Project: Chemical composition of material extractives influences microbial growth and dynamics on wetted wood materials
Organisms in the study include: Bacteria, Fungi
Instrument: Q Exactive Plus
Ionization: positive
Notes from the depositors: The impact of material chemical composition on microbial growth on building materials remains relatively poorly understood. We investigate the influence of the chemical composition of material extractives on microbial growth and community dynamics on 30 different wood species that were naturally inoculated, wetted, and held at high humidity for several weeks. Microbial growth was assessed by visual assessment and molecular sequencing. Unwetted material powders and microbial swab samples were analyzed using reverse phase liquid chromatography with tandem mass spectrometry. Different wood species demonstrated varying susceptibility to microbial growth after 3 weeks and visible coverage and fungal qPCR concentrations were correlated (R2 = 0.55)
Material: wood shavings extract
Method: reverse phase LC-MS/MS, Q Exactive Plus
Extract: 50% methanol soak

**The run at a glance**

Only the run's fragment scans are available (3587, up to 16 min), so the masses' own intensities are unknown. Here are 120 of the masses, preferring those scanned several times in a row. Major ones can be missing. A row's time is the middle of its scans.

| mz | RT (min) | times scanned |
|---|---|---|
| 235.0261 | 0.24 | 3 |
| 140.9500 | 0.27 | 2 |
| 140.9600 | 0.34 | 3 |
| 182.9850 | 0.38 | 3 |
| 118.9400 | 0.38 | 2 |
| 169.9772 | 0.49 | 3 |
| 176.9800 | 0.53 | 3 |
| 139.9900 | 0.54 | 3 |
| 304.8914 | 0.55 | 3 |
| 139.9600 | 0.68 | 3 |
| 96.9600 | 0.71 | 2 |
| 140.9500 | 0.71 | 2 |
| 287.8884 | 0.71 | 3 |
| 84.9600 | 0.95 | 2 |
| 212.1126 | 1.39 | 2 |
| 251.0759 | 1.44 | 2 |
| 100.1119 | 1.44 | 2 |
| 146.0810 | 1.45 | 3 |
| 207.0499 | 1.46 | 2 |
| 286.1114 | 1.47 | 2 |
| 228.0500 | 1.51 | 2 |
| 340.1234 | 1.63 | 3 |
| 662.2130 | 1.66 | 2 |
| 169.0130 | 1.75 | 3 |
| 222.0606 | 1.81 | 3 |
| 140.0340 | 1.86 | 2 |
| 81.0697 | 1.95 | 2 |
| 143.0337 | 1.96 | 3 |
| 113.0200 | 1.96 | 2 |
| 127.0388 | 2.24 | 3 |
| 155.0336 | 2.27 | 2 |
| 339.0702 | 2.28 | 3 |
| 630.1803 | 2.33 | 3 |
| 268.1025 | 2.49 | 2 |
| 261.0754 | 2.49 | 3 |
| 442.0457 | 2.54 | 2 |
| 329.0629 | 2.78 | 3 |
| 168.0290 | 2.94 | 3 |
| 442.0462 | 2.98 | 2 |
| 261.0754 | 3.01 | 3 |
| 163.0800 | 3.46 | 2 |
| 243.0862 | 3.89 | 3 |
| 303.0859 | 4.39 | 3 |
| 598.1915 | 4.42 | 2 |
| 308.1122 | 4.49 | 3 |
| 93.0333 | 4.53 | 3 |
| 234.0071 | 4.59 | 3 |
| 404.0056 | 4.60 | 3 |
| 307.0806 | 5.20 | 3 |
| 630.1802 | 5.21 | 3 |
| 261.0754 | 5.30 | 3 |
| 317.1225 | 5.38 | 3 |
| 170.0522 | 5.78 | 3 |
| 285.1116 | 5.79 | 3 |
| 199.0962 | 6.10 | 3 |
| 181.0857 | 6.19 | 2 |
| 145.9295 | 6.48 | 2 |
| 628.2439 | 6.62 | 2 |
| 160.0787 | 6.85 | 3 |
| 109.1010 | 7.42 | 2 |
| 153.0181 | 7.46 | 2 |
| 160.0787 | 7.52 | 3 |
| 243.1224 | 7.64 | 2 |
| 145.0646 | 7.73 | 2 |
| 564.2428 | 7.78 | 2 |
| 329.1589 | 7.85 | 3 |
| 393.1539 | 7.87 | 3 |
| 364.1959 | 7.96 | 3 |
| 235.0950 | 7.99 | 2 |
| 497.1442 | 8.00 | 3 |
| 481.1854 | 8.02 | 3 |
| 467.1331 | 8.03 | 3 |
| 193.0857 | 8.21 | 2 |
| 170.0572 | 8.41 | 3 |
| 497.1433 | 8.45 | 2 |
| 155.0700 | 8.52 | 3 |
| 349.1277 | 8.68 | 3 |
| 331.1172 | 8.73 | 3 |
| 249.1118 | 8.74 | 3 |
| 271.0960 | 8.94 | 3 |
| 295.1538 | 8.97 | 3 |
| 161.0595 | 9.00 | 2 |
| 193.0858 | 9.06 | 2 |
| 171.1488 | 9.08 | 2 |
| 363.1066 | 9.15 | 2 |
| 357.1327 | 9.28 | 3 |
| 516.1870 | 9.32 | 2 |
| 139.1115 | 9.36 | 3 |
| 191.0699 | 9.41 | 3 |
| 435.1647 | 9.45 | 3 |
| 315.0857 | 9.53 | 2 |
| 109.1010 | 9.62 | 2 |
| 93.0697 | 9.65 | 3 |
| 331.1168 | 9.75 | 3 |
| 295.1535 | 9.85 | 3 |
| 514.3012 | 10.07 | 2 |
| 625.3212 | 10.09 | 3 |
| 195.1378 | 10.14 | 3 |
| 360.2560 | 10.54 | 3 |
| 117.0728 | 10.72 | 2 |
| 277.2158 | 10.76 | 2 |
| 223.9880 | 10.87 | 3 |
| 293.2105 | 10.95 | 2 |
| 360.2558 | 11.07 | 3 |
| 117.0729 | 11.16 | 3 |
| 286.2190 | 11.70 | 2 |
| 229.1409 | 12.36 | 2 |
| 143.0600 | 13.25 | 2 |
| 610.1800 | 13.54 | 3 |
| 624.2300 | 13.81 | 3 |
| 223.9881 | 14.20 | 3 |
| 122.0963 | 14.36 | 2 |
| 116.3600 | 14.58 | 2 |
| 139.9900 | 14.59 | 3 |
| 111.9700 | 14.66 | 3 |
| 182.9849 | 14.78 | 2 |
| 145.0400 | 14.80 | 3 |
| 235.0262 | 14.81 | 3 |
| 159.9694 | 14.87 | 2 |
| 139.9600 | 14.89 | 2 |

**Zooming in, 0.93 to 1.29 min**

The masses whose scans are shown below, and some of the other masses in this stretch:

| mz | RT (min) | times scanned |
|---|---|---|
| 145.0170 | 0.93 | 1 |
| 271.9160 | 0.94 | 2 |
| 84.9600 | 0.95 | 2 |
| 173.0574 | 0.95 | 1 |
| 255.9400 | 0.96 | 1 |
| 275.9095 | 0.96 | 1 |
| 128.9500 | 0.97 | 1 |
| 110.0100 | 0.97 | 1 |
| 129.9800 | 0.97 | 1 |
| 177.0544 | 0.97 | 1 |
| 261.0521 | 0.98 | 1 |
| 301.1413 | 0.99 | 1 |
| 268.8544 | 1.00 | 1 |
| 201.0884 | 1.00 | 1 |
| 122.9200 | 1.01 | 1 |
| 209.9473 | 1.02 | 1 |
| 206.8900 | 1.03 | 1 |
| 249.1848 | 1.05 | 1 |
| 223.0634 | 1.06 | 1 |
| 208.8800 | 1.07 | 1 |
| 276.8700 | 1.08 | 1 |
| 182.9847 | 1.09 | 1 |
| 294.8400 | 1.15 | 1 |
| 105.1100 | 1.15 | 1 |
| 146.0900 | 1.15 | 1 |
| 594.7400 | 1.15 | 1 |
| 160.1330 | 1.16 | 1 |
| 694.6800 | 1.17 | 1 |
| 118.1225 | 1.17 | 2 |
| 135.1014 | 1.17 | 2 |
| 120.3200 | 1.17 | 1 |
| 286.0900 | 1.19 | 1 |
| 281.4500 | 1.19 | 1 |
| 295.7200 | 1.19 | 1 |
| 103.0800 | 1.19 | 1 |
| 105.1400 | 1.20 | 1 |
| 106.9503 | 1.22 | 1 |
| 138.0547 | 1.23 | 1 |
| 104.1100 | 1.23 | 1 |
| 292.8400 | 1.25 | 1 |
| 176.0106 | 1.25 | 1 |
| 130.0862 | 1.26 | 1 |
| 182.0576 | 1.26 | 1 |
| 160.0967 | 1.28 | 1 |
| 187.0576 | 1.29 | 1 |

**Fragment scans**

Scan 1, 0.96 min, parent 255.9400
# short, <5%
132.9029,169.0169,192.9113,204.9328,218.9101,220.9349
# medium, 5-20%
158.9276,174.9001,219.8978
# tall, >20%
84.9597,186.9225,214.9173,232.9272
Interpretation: Reads as inorganic or metal-containing ion. (p = 0.80)

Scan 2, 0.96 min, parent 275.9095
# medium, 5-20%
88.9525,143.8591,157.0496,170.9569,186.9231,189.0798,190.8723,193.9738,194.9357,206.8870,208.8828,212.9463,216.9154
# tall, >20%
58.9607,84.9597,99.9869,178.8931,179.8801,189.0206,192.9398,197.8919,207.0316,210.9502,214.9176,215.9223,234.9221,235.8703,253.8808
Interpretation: Reads as inorganic or metal-containing ion. (p = 0.65)

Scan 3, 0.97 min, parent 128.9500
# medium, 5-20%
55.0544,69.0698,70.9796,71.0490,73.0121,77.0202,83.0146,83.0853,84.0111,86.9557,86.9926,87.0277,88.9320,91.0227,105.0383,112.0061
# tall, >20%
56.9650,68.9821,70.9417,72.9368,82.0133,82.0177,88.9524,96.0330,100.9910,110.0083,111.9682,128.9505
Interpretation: Unknown.

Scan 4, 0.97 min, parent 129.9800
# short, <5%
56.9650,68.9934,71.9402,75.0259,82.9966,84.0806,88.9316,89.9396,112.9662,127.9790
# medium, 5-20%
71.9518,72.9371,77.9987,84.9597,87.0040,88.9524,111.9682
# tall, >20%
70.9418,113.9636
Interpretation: Reads as inorganic or metal-containing ion. (p = 0.65)

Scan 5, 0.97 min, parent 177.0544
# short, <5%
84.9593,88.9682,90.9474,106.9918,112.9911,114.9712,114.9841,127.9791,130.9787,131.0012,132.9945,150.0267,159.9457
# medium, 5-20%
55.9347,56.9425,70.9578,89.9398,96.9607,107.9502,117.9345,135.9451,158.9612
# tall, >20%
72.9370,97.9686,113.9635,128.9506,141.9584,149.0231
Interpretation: Best ion formula, uncertain: C10H9O3+. Some main peaks are unassigned, so the spectrum may be mixed.

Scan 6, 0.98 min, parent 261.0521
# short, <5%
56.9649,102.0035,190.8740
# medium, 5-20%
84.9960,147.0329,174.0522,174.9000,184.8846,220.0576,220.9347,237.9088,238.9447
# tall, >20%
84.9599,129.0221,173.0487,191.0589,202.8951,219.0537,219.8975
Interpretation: Composition C12H14KO4+; not identified further. This ion alone may not settle the call. Some main peaks are unassigned, so the spectrum may be mixed.

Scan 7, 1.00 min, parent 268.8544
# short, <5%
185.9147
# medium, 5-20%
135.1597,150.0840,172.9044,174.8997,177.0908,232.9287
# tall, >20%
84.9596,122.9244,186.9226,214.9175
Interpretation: Reads as inorganic or metal-containing ion. (p = 0.80)

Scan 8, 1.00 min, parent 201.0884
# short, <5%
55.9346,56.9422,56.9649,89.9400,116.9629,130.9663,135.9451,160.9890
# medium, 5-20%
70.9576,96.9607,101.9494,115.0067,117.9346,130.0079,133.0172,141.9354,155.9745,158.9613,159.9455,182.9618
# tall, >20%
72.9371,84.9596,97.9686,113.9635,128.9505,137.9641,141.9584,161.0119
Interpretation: Best ion formula, uncertain: C11H14NaO2+. This ion alone may not settle the call. Some main peaks are unassigned, so the spectrum may be mixed.

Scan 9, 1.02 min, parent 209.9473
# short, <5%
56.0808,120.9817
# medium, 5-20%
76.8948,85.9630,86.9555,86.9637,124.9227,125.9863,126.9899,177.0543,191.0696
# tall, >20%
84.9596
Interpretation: Reads as inorganic or metal-containing ion. (p = 0.65)

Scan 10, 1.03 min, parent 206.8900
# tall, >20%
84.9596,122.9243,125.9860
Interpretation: Reads as inorganic or metal-containing ion. (p = 0.80)

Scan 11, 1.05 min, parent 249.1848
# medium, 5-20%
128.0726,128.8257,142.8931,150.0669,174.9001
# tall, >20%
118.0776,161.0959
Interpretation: C16H25O2+; most likely C16H24O2 as [M+H]+. No structure assigned. (p = 0.95).
Annotated peaks: 118.0776 C9H10+•; 161.0959 C11H13O+ loss of C5H12O

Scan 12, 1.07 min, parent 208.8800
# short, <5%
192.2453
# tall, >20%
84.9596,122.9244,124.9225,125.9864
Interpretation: Reads as inorganic or metal-containing ion. (p = 0.80)

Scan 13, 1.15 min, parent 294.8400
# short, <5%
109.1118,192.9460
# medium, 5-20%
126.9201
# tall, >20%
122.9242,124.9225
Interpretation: Reads as inorganic or metal-containing ion. (p = 0.80)

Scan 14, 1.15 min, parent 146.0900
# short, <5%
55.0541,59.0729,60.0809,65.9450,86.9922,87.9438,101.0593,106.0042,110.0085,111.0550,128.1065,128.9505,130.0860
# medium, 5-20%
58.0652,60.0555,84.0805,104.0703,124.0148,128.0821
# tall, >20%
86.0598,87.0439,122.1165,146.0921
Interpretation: Not annotated.

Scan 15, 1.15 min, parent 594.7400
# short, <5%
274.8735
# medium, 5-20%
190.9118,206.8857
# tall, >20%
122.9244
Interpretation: Reads as inorganic or metal-containing ion. (p = 0.80)

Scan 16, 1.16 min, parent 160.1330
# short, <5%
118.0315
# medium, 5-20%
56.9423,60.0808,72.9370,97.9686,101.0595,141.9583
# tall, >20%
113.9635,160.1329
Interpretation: Best ion formula, uncertain: C8H18NO2+. Some main peaks are unassigned, so the spectrum may be mixed.

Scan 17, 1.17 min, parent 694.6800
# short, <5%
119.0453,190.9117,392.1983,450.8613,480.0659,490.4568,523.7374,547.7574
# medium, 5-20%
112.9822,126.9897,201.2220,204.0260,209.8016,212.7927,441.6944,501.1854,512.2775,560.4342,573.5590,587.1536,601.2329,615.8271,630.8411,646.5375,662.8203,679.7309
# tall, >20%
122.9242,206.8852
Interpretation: Reads as inorganic or metal-containing ion. (p = 0.65)

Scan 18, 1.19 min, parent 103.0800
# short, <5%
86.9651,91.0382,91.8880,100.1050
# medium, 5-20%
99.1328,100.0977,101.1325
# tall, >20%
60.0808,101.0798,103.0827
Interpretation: Not annotated.

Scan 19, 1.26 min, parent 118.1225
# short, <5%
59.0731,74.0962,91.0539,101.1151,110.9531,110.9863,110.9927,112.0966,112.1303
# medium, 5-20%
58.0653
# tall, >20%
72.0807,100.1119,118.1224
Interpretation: C6H16NO+; most likely C6H15NO as [M+H]+. No structure assigned. (p = 0.96).
Annotated peaks: 58.0653 C3H8N+ loss of C3H8O; 72.0807 C4H10N+ loss of C2H6O; 74.0962 C4H12N+ loss of C2H4O; 100.1119 C6H14N+ loss of H2O; 118.1224 C6H16NO+ precursor
Chance of each structure for C6H15NO [M+H]+: N,N-Diethylethanolamine, CCN(CC)CCO (0.37); 3-(ethylamino)butan-2-ol, CCNC(C)C(C)O (0.07); other (0.56)

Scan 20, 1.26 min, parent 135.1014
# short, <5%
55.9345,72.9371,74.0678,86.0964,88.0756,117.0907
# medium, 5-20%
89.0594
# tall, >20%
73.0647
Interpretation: Likely 2-(2-Ethoxyethoxy)ethanol, CCOCCOCCO (C6H14O3, [M+H]+). (p = 0.80). Likely class: Organooxygen compounds.
Annotated peaks: 73.0647 C4H9O+ (piece *CCOCC); 89.0594 C4H9O2+ loss of C2H6O
Chance of each structure for C6H14O3 [M+H]+: 2-(2-Ethoxyethoxy)ethanol, CCOCCOCCO (0.80); other (0.20)

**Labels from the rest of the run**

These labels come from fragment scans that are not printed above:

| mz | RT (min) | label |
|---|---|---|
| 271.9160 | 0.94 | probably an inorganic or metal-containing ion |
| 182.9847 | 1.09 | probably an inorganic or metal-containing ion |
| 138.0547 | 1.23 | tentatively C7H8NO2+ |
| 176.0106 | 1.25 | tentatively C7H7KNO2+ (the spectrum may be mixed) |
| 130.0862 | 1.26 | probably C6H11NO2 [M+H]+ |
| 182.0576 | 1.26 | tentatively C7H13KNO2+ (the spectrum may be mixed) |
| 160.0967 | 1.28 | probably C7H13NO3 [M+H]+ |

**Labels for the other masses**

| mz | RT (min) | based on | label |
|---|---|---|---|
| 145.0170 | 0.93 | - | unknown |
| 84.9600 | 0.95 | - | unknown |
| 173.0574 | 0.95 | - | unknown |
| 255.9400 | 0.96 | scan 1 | probably an inorganic or metal-containing ion |
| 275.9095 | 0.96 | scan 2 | probably an inorganic or metal-containing ion |
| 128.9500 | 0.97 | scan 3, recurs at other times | unknown (perhaps background, or a peak's tail) |
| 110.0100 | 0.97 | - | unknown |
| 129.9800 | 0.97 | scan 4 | probably an inorganic or metal-containing ion |
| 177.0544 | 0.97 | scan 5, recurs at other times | tentatively C10H9O3+ (the spectrum may be mixed) (perhaps background, or a peak's tail) |
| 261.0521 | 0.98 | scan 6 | probably C12H14KO4+ (the spectrum may be mixed) |
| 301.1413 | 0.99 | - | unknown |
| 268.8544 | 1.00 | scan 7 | probably an inorganic or metal-containing ion |
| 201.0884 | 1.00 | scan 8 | tentatively C11H14NaO2+ (the spectrum may be mixed) |
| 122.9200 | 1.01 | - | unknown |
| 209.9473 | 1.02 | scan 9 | probably an inorganic or metal-containing ion |
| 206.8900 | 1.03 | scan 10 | probably an inorganic or metal-containing ion |
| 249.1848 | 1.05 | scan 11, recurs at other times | probably C16H24O2 [M+H]+ (perhaps background, or a peak's tail) |
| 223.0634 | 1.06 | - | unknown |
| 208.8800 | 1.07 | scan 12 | probably an inorganic or metal-containing ion |
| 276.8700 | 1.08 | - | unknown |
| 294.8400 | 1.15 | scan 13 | probably an inorganic or metal-containing ion |
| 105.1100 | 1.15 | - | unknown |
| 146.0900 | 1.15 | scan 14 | unknown |
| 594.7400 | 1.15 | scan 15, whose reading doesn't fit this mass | unknown |
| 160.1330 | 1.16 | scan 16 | tentatively C8H18NO2+ (the spectrum may be mixed) |
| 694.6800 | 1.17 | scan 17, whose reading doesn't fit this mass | unknown |
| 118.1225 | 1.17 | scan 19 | probably C6H15NO [M+H]+ |
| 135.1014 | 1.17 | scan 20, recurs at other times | likely 2-(2-Ethoxyethoxy)ethanol, C6H14O3 [M+H]+, usually a lab contaminant (perhaps background, or a peak's tail) |
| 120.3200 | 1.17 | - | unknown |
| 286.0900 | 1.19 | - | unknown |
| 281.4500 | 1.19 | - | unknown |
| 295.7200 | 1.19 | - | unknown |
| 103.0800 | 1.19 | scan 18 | unknown |
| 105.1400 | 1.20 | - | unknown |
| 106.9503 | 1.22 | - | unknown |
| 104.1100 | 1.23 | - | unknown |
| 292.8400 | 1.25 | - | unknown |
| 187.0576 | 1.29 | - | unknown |